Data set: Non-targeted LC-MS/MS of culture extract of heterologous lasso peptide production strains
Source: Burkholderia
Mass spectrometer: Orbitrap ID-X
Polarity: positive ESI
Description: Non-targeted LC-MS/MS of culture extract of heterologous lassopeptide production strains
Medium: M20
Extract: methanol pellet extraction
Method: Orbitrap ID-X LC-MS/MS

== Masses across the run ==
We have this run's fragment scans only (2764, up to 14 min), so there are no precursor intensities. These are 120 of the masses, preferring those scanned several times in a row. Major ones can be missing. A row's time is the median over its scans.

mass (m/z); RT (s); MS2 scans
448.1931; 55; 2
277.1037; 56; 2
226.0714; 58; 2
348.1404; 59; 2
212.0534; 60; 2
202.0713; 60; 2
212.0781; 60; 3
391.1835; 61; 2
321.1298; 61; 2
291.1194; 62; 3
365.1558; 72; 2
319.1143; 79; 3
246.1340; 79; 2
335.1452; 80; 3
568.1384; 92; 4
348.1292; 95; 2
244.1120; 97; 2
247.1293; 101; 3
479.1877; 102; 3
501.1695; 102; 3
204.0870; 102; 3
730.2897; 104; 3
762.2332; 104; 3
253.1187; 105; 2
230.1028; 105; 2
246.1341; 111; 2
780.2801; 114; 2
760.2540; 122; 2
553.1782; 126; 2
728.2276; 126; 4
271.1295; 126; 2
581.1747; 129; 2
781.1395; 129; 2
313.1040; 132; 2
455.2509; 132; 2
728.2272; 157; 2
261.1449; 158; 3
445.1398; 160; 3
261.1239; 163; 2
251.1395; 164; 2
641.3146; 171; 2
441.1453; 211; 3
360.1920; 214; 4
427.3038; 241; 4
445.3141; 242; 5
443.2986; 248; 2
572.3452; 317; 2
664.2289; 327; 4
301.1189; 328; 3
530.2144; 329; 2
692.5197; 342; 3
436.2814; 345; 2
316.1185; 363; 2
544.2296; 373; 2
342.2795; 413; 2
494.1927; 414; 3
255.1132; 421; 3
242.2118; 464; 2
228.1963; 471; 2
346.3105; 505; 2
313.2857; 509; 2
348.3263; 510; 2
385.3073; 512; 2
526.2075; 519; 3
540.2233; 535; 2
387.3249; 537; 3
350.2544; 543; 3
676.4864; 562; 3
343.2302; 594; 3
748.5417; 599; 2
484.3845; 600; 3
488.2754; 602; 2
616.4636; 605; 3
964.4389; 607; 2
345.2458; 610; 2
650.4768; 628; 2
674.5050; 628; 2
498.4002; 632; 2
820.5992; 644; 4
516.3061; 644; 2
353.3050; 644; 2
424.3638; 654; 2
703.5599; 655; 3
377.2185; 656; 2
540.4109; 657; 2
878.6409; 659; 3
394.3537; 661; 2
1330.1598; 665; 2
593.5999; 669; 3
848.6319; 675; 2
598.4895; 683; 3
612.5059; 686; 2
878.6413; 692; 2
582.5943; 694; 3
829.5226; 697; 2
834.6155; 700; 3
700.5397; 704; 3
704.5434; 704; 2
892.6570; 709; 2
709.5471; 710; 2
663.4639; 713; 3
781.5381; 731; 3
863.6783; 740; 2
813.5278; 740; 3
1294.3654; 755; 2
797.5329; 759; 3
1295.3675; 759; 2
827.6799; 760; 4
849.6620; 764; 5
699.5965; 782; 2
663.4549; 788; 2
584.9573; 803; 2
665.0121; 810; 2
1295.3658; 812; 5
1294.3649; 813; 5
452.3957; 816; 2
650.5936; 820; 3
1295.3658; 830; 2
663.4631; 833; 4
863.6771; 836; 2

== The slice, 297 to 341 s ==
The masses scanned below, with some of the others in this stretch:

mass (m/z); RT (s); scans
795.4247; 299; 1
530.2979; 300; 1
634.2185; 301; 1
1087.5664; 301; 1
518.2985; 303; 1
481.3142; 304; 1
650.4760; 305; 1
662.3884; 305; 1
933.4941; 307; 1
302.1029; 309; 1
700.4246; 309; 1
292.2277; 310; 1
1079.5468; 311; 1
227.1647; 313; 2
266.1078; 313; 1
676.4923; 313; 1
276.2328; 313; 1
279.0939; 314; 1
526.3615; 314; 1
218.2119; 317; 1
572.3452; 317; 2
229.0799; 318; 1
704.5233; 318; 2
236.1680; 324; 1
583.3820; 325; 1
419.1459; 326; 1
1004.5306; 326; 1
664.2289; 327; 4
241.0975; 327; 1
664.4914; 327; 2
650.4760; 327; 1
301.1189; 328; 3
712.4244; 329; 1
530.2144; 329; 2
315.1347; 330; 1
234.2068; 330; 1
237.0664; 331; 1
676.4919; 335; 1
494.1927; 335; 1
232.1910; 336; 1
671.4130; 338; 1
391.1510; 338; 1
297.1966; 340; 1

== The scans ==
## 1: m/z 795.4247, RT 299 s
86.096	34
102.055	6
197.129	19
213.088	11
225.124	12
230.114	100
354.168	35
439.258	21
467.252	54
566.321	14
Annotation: Ion C36H59N8O12+, likely [M+H]+ of C36H58N8O12; structure open.
Peaks:
  m/z 86.096 C5H12N+
  m/z 102.055 C4H8NO2+
  m/z 197.129 C10H17N2O2+
  m/z 225.124 C11H17N2O3+
  m/z 354.168 C17H20N7O2+

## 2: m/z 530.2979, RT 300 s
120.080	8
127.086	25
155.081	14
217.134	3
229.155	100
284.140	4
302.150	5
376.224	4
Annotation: Ion C27H40N5O6+, likely [M+H]+ of C27H39N5O6; structure open. Likely class: Polypeptides.
Candidates for C27H39N5O6 [M+H]+, with the chance of each:
  CCC(C)C(NC(=O)C1CCCN1C(=O)C(Cc1ccccc1)NC(=O)C1CCCN1C(=O)CN)C(=O)O 49%
  CC(C)CC(NC(=O)C1CCCN1C(=O)C(Cc1ccccc1)NC(=O)C1CCCN1C(=O)CN)C(=O)O 21%
  not listed 30%
Peaks:
  m/z 120.080 C8H10N+
  m/z 127.086 C6H11N2O+
  m/z 155.081 C7H11N2O2+
  m/z 229.155 C11H21N2O3+
  m/z 302.150 C16H20N3O3+
  m/z 376.224 C20H30N3O4+

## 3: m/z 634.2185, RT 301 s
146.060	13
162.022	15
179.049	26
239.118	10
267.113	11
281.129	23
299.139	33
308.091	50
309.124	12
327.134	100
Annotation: Ion formula probably C28H36N5O10S+. Likely class: Carboxylic acids and derivatives.
Peaks:
  m/z 146.060 C9H8NO+
  m/z 162.022 C5H8NO3S+
  m/z 267.113 C16H15N2O2+

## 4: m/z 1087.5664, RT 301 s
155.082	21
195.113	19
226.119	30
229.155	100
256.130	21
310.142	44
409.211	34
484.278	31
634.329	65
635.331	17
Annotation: Not annotated.

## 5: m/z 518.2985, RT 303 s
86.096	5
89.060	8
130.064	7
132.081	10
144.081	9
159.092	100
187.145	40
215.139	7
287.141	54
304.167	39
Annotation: Ion C26H40N5O6+, likely [M+H]+ of C26H39N5O6; structure open. Likely class: Polypeptides.
Candidates for C26H39N5O6 [M+H]+, with the chance of each:
  CCC(C)C(NC(=O)C(N)C(C)O)C(=O)NC(Cc1c[nH]c2ccccc12)C(=O)NC(C(=O)O)C(C)C (in silico) 8%
  CC(C)CC(NC(=O)C(N)C(C)O)C(=O)NC(Cc1c[nH]c2ccccc12)C(=O)NC(C(=O)O)C(C)C (in silico) 4%
  not listed 88%
Peaks:
  m/z 86.096 C5H12N+
  m/z 130.064 C9H8N+
  m/z 132.081 C9H10N+
  m/z 144.081 C10H10N+
  m/z 159.092 C10H11N2+
  m/z 187.145 C9H19N2O2+
  m/z 215.139 C10H19N2O3+

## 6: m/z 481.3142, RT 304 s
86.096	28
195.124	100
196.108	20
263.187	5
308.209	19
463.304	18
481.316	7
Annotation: Ion formula probably C23H41N6O5+. This ion alone may not settle the call.
Peaks:
  m/z 86.096 C5H12N+
  m/z 195.124 C9H15N4O+
  m/z 196.108 C9H14N3O2+
  m/z 263.187 C14H23N4O+
  m/z 463.304 C23H39N6O4+ loss of H2O
  m/z 481.316 C23H41N6O5+ (precursor)

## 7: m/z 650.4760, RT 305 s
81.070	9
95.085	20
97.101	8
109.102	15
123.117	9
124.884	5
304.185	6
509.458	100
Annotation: PE 29:0, C34H68NO8P, [M+H]+; phosphatidylethanolamine by its class-specific fragments. Only the total of carbons and double bonds is known.
Peaks:
  m/z 81.070 C6H9+
  m/z 95.085 C7H11+
  m/z 97.101 C7H13+
  m/z 109.102 C8H13+
  m/z 123.117 C9H15+
  m/z 509.458 C32H61O4+

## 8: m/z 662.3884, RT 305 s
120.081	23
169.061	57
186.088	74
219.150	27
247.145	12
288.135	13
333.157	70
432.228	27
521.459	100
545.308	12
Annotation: Ion formula probably C32H52N7O8+.
Candidates for C32H51N7O8 [M+H]+, with the chance of each:
  CCC(C)C(NC(=O)C(NC(=O)C(NC(=O)C(CCC(N)=O)NC(=O)CNC(=O)C(N)Cc1ccccc1)C(C)C)C(C)C)C(=O)O (in silico) 8%
  CCC(C)C(N)C(=O)NC(Cc1ccccc1)C(=O)NCC(=O)NC(CCC(N)=O)C(=O)NC(C(=O)NC(C(=O)O)C(C)C)C(C)C (in silico) 3%
  not listed 89%
Peaks:
  m/z 120.081 C8H10N+
  m/z 169.061 C7H9N2O3+
  m/z 186.088 C7H12N3O3+
  m/z 545.308 C27H41N6O6+

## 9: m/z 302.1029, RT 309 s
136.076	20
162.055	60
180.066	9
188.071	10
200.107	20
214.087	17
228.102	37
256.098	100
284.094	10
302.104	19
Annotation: Ion C16H16NO5+, likely [M+H]+ of C16H15NO5; structure open.
Peaks:
  m/z 136.076 C8H10NO+
  m/z 162.055 C9H8NO2+
  m/z 180.066 C9H10NO3+
  m/z 188.071 C11H10NO2+
  m/z 200.107 C13H14NO+
  m/z 214.087 C13H12NO2+ loss of C3H4O3
  m/z 228.102 C14H14NO2+ loss of C2H2O3
  m/z 256.098 C15H14NO3+ loss of CH2O2
  m/z 302.104 C16H16NO5+ (precursor)

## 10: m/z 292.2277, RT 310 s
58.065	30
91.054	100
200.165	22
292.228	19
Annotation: Ion C18H30NO2+, likely [M]+ of C18H30NO2; structure open. Likely class: Benzene and substituted derivatives.
Candidates for C18H30NO2 [M]+, with the chance of each:
  C[N+](C)(CCCCCCCCC(=O)O)Cc1ccccc1 (in silico) 13%
  not listed 87%
Peaks:
  m/z 58.065 C3H8N+
  m/z 91.054 C7H7+
  m/z 200.165 C11H22NO2+ loss of C7H8
  m/z 292.228 C18H30NO2+ (precursor)

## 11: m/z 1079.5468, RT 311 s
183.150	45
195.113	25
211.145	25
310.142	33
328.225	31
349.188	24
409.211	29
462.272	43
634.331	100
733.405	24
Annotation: Unknown.

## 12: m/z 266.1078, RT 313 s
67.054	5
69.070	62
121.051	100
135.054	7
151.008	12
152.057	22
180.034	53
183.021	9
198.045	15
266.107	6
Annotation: Ion C11H16N5OS+, likely [M+H]+ of C11H15N5OS; structure open.
Candidates for C11H15N5OS [M+H]+, with the chance of each:
  CC(C)=CCNc1nc(S(C)=O)nc2nc[nH]c12 (in silico) 21%
  not listed 79%
Peaks:
  m/z 67.054 C5H7+
  m/z 69.070 C5H9+
  m/z 121.051 C5H5N4+
  m/z 151.008 C5H3N4S+
  m/z 152.057 C5H6N5O+
  m/z 180.034 C6H6N5S+ loss of C5H10O
  m/z 198.045 C6H8N5OS+ loss of C5H8
  m/z 266.107 C11H16N5OS+ (precursor)

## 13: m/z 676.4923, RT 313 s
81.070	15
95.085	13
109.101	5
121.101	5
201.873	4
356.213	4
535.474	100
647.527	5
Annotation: Lipid: PE 31:1 (C36H70NO8P, [M+H]+).
Peaks:
  m/z 81.070 C6H9+
  m/z 95.085 C7H11+
  m/z 109.101 C8H13+
  m/z 121.101 C9H13+
  m/z 535.474 C34H63O4+

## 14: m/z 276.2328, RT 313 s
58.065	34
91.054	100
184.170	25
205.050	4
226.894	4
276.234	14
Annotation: Composition C18H30NO+; not identified further. Likely class: Benzene and substituted derivatives.
Peaks:
  m/z 58.065 C3H8N+
  m/z 91.054 C7H7+
  m/z 184.170 C11H22NO+ loss of C7H8
  m/z 276.234 C18H30NO+ (precursor)

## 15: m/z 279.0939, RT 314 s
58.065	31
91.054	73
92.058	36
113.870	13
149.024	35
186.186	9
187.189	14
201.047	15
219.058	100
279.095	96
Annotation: Composition C18H16OP+; not identified further. Some main peaks are unassigned, so the spectrum may be mixed.

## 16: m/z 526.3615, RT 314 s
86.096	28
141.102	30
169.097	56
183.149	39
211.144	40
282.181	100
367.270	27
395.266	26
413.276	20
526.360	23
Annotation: Ion C26H48N5O6+, likely [M+H]+ of C26H47N5O6; structure open. Likely class: Polypeptides.
Candidates for C26H47N5O6 [M+H]+, with the chance of each:
  CC(C)CC(N)C(=O)N1CCCC1C(=O)NC(C)C(=O)NC(CC(C)C)C(=O)NC(CC(C)C)C(=O)O 13%
  not listed 87%
Peaks:
  m/z 86.096 C5H12N+
  m/z 141.102 C7H13N2O+
  m/z 169.097 C8H13N2O2+
  m/z 183.149 C10H19N2O+
  m/z 211.144 C11H19N2O2+
  m/z 282.181 C14H24N3O3+
  m/z 367.270 C19H35N4O3+
  m/z 395.266 C20H35N4O4+
  m/z 413.276 C20H37N4O5+
  m/z 526.360 C26H48N5O6+ (precursor)

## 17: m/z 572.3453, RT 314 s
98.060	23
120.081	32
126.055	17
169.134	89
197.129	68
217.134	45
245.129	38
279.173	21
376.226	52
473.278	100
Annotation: Tentatively CC(C)CC(NC(=O)C(Cc1ccccc1)NC(=O)C1CCCN1C(=O)C1CCCN1C(=O)C(N)C(C)C)C(=O)O or a related isomer (C30H45N5O6, [M+H]+). Likely class: Polypeptides.
Peaks:
  m/z 98.060 C5H8NO+
  m/z 120.081 C8H10N+
  m/z 126.055 C6H8NO2+
  m/z 169.134 C9H17N2O+
  m/z 197.129 C10H17N2O2+
  m/z 217.134 C13H17N2O+
  m/z 245.129 C14H17N2O2+
  m/z 279.173 C18H21N3+•

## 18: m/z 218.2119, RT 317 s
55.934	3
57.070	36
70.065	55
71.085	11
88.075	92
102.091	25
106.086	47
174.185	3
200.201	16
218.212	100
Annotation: Tentatively 2-[2-hydroxyethyl(octyl)amino]ethanol, CCCCCCCCN(CCO)CCO (C12H27NO2, [M+H]+).
Candidates, with the chance of each:
  2-[2-hydroxyethyl(octyl)amino]ethanol, CCCCCCCCN(CCO)CCO as [M+H]+ 60%
  Dodecanoic acid, CCCCCCCCCCCC(=O)O as [M+NH4]+ 7%
  not listed 33%
Peaks:
  m/z 57.070 C4H9+
  m/z 70.065 C4H8N+
  m/z 71.085 C5H11+
  m/z 88.075 C4H10NO+
  m/z 102.091 C5H12NO+
  m/z 106.086 C4H12NO2+
  m/z 200.201 C12H26NO+ loss of H2O
  m/z 218.212 C12H28NO2+ (precursor)

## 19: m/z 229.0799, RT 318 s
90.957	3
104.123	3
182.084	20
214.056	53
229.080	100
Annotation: Ion C13H13N2S+, likely [M+H]+ of C13H12N2S; structure open.
Candidates for C13H12N2S [M+H]+, with the chance of each:
  10-methyl-3-phenothiazinamine, CN1c2ccccc2Sc2cc(N)ccc21 44%
  1-methyl-4-methylthio-beta-carboline, CSc1cnc(C)c2[nH]c3ccccc3c12 6%
  not listed 50%
Peaks:
  m/z 182.084 C12H10N2+•
  m/z 214.056 C12H10N2S+•
  m/z 229.080 C13H13N2S+ (precursor)

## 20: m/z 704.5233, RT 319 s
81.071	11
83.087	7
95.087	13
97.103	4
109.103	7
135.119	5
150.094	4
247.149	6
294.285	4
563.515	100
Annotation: Composition C38H75NO8P+; not identified further. Likely class: Glycerophospholipids.
Peaks:
  m/z 247.149 C19H19+
  m/z 563.515 C33H72O4P+

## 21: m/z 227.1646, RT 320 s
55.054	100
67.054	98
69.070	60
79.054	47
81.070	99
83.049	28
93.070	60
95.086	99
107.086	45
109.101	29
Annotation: Ion C13H23O3+, likely [M+H]+ of C13H22O3; structure open.
Peaks:
  m/z 55.054 C4H7+
  m/z 67.054 C5H7+
  m/z 69.070 C5H9+
  m/z 79.054 C6H7+
  m/z 81.070 C6H9+
  m/z 83.049 C5H7O+
  m/z 93.070 C7H9+
  m/z 95.086 C7H11+
  m/z 107.086 C8H11+
  m/z 109.101 C8H13+

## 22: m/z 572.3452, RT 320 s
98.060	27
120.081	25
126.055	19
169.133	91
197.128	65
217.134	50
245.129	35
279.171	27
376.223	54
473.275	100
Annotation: Tentatively CC(C)CC(NC(=O)C(Cc1ccccc1)NC(=O)C1CCCN1C(=O)C1CCCN1C(=O)C(N)C(C)C)C(=O)O or a related isomer (C30H45N5O6, [M+H]+). Likely class: Polypeptides.
Peaks:
  m/z 98.060 C5H8NO+
  m/z 120.081 C8H10N+
  m/z 126.055 C6H8NO2+
  m/z 169.133 C9H17N2O+
  m/z 197.128 C10H17N2O2+
  m/z 217.134 C13H17N2O+
  m/z 245.129 C14H17N2O2+
  m/z 279.171 C15H23N2O3+
  m/z 376.223 C20H30N3O4+
  m/z 473.275 C25H37N4O5+ loss of C5H9NO

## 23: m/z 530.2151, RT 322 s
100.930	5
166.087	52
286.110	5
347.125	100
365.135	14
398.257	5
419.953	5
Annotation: Tentative formulas, best first: C27H36N3O4S2+, score 0.18.

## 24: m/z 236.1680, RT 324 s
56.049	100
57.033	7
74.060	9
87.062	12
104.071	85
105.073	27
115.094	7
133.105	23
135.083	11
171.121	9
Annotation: Tentative formulas, best first: C11H26NO2S+, score 0.80. Top candidate: [M+H]+ of C11H25NO2S. If C11H26NO2S+: fragments: 171.121 C10H19S+, 135.083 C6H15OS+, 133.105 C7H17S+, 104.071 C4H10NO2+, 74.060 C3H8NO+, 57.033 C3H5O+, 56.049 C3H6N+.

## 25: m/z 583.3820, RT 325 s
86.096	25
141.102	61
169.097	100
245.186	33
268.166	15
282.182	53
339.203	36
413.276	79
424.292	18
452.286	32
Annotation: Ion C28H51N6O7+, likely [M+H]+ of C28H50N6O7; structure open.
Peaks:
  m/z 86.096 C5H12N+
  m/z 141.102 C7H13N2O+
  m/z 169.097 C8H13N2O2+
  m/z 245.186 C12H25N2O3+
  m/z 268.166 C13H22N3O3+
  m/z 282.182 C14H24N3O3+
  m/z 339.203 C16H27N4O4+
  m/z 413.276 C20H37N4O5+
  m/z 424.292 C21H38N5O4+
  m/z 452.286 C22H38N5O5+

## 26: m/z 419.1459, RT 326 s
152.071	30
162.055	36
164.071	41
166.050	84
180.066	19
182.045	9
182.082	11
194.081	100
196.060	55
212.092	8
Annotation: Ion formula probably C20H23N2O8+.
Candidates for C20H22N2O8 [M+H]+, with the chance of each:
  O=C(O)CCCN1C(=O)C2C3C=CC(C2C1=O)C1C(=O)N(CCCC(=O)O)C(=O)C31 46%
  not listed 54%
Peaks:
  m/z 152.071 C8H10NO2+
  m/z 162.055 C9H8NO2+
  m/z 164.071 C9H10NO2+
  m/z 166.050 C8H8NO3+
  m/z 180.066 C9H10NO3+
  m/z 182.045 C8H8NO4+
  m/z 182.082 C9H12NO3+
  m/z 194.081 C10H12NO3+
  m/z 196.060 C9H10NO4+
  m/z 212.092 C10H14NO4+

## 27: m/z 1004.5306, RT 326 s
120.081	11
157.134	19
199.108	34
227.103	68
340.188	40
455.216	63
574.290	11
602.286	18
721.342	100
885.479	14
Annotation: Small ions: 157.134 C8H17N2O+, 120.081 C8H10N+.

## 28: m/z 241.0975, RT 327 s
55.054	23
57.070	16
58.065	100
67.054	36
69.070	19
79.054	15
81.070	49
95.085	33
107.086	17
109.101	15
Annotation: Ion formula probably C14H13N2O2+.

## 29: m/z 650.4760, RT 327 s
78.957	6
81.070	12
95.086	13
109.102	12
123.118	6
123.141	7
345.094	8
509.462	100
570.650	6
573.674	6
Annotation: Composition C34H69NO8P+; not identified further. A better scan would help confirm this.

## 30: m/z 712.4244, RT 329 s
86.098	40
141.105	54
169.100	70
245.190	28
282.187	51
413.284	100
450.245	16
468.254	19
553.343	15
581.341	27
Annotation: Ion formula probably C33H58N7O10+.
Peaks:
  m/z 245.190 C17H25O+
  m/z 553.343 C24H49N4O10+
  m/z 581.341 C30H49N2O9+

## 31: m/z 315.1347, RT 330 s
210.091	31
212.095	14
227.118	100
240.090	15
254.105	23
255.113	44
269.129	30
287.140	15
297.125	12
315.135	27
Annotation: Ion C17H19N2O4+, likely [M+H]+ of C17H18N2O4; structure open.
Candidates for C17H18N2O4 [M+H]+, with the chance of each:
  C=CC1=C(C)C(=O)NC1=Cc1[nH]c(C=O)c(CCC(=O)O)c1C 18%
  C=CC1=C(C)C(=Cc2[nH]c(C=O)c(CCC(=O)O)c2C)NC1=O 9%
  not listed 73%
Peaks:
  m/z 210.091 C14H12NO+
  m/z 212.095 C13H12N2O+•
  m/z 227.118 C14H15N2O+ loss of C3H4O3
  m/z 240.090 C14H12N2O2+•
  m/z 254.105 C15H14N2O2+•
  m/z 255.113 C15H15N2O2+ loss of C2H4O2
  m/z 269.129 C16H17N2O2+ loss of CH2O2
  m/z 287.140 C16H19N2O3+ loss of CO
  m/z 315.135 C17H19N2O4+ (precursor)

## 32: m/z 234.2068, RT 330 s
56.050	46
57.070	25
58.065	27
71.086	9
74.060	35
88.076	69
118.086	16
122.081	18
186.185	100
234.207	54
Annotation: Composition C12H28NO3+; not identified further. Likely class: Organonitrogen compounds.
Peaks:
  m/z 56.050 C3H6N+
  m/z 57.070 C4H9+
  m/z 58.065 C3H8N+
  m/z 71.086 C5H11+
  m/z 74.060 C3H8NO+
  m/z 88.076 C4H10NO+
  m/z 118.086 C5H12NO2+
  m/z 122.081 C4H12NO3+
  m/z 186.185 C11H24NO+ loss of CH4O2
  m/z 234.207 C12H28NO3+ (precursor)

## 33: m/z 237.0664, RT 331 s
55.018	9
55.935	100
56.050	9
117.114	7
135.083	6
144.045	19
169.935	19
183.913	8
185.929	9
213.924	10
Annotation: Small ions: 56.050 C3H6N+, 55.018 C3H3O+.

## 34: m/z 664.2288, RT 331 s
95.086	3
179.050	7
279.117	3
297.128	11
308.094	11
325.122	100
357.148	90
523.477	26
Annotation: Tentative formulas, best first: C34H40ClNNaO9+, score 0.10.

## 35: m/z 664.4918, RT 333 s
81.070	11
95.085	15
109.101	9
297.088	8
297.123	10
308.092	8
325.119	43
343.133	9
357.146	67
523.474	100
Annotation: PE 30:0, C35H70NO8P, [M+H]+; phosphatidylethanolamine by its class-specific fragments.
Peaks:
  m/z 81.070 C6H9+
  m/z 95.085 C7H11+
  m/z 109.101 C8H13+
  m/z 297.088 C14H18O5P+
  m/z 325.119 C16H22O5P+
  m/z 357.146 C17H26O6P+
  m/z 523.474 C33H63O4+

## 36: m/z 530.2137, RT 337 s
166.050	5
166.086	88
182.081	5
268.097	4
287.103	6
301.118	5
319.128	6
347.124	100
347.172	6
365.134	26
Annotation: Tentative formulas, best first: C26H32N3O9+, score 0.36.

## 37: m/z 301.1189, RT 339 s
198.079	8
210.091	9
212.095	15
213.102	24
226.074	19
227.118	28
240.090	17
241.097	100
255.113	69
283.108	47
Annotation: Ion C16H17N2O4+, likely [M+H]+ of C16H16N2O4; structure open.
Peaks:
  m/z 210.091 C14H12NO+ loss of C2H5NO3
  m/z 212.095 C13H12N2O+•
  m/z 213.102 C13H13N2O+ loss of C3H4O3
  m/z 226.074 C13H10N2O2+•
  m/z 227.118 C14H15N2O+ loss of C2H2O3
  m/z 240.090 C14H12N2O2+•
  m/z 241.097 C14H13N2O2+ loss of C2H4O2
  m/z 255.113 C15H15N2O2+ loss of CH2O2
  m/z 283.108 C16H15N2O3+ loss of H2O

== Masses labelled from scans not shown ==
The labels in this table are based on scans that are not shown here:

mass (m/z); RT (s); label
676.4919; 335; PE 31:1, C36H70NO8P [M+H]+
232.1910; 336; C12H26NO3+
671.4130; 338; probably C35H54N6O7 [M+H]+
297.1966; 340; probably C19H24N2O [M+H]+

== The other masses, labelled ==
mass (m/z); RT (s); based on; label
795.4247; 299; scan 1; probably C36H58N8O12 [M+H]+
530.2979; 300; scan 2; probably C27H39N5O6 [M+H]+
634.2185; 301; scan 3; tentatively C28H36N5O10S+
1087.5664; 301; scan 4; unlabelled
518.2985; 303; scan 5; probably C26H39N5O6 [M+H]+
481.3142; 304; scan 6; tentatively C23H41N6O5+
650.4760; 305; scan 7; PE 29:0, C34H68NO8P [M+H]+
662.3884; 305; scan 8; tentatively C32H52N7O8+
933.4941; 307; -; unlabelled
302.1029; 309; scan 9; probably C16H15NO5 [M+H]+
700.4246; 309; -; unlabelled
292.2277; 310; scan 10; probably C18H30NO2 [M]+
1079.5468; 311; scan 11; unlabelled
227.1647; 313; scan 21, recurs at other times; probably C13H22O3 [M+H]+ (perhaps background, or a peak's tail)
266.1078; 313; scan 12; probably C11H15N5OS [M+H]+
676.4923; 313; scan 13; PE 31:1, C36H70NO8P [M+H]+
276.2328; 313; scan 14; C18H30NO+
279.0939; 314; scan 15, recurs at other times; probably C18H16OP+ (the spectrum may be mixed) (perhaps background, or a peak's tail)
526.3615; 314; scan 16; probably C26H47N5O6 [M+H]+
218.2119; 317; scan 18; tentatively 2-[2-hydroxyethyl(octyl)amino]ethanol, C12H27NO2 [M+H]+, usually a lab contaminant
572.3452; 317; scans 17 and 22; tentatively CC(C)CC(NC(=O)C(Cc1ccccc1)NC(=O)C1CCCN1C(=O)C1CCCN1C(=O)C(N)C(C)C)C(=O)O or an isomer, C30H45N5O6 [M+H]+
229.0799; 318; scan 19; probably C13H12N2S [M+H]+
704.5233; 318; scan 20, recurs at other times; C38H75NO8P+ (perhaps background, or a peak's tail)
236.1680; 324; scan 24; unlabelled
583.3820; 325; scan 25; probably C28H50N6O7 [M+H]+
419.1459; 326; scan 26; tentatively C20H23N2O8+
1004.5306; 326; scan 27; unlabelled
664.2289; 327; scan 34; unlabelled
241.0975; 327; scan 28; tentatively C14H13N2O2+
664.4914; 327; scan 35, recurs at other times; PE 30:0, C35H70NO8P [M+H]+ (perhaps background, or a peak's tail)
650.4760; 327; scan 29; probably C34H69NO8P+
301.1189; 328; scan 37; probably C16H16N2O4 [M+H]+
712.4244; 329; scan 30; tentatively C33H58N7O10+
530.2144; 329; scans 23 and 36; unlabelled
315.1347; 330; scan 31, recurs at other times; probably C17H18N2O4 [M+H]+ (perhaps background, or a peak's tail)
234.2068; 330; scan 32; C12H28NO3+
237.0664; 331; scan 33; unlabelled
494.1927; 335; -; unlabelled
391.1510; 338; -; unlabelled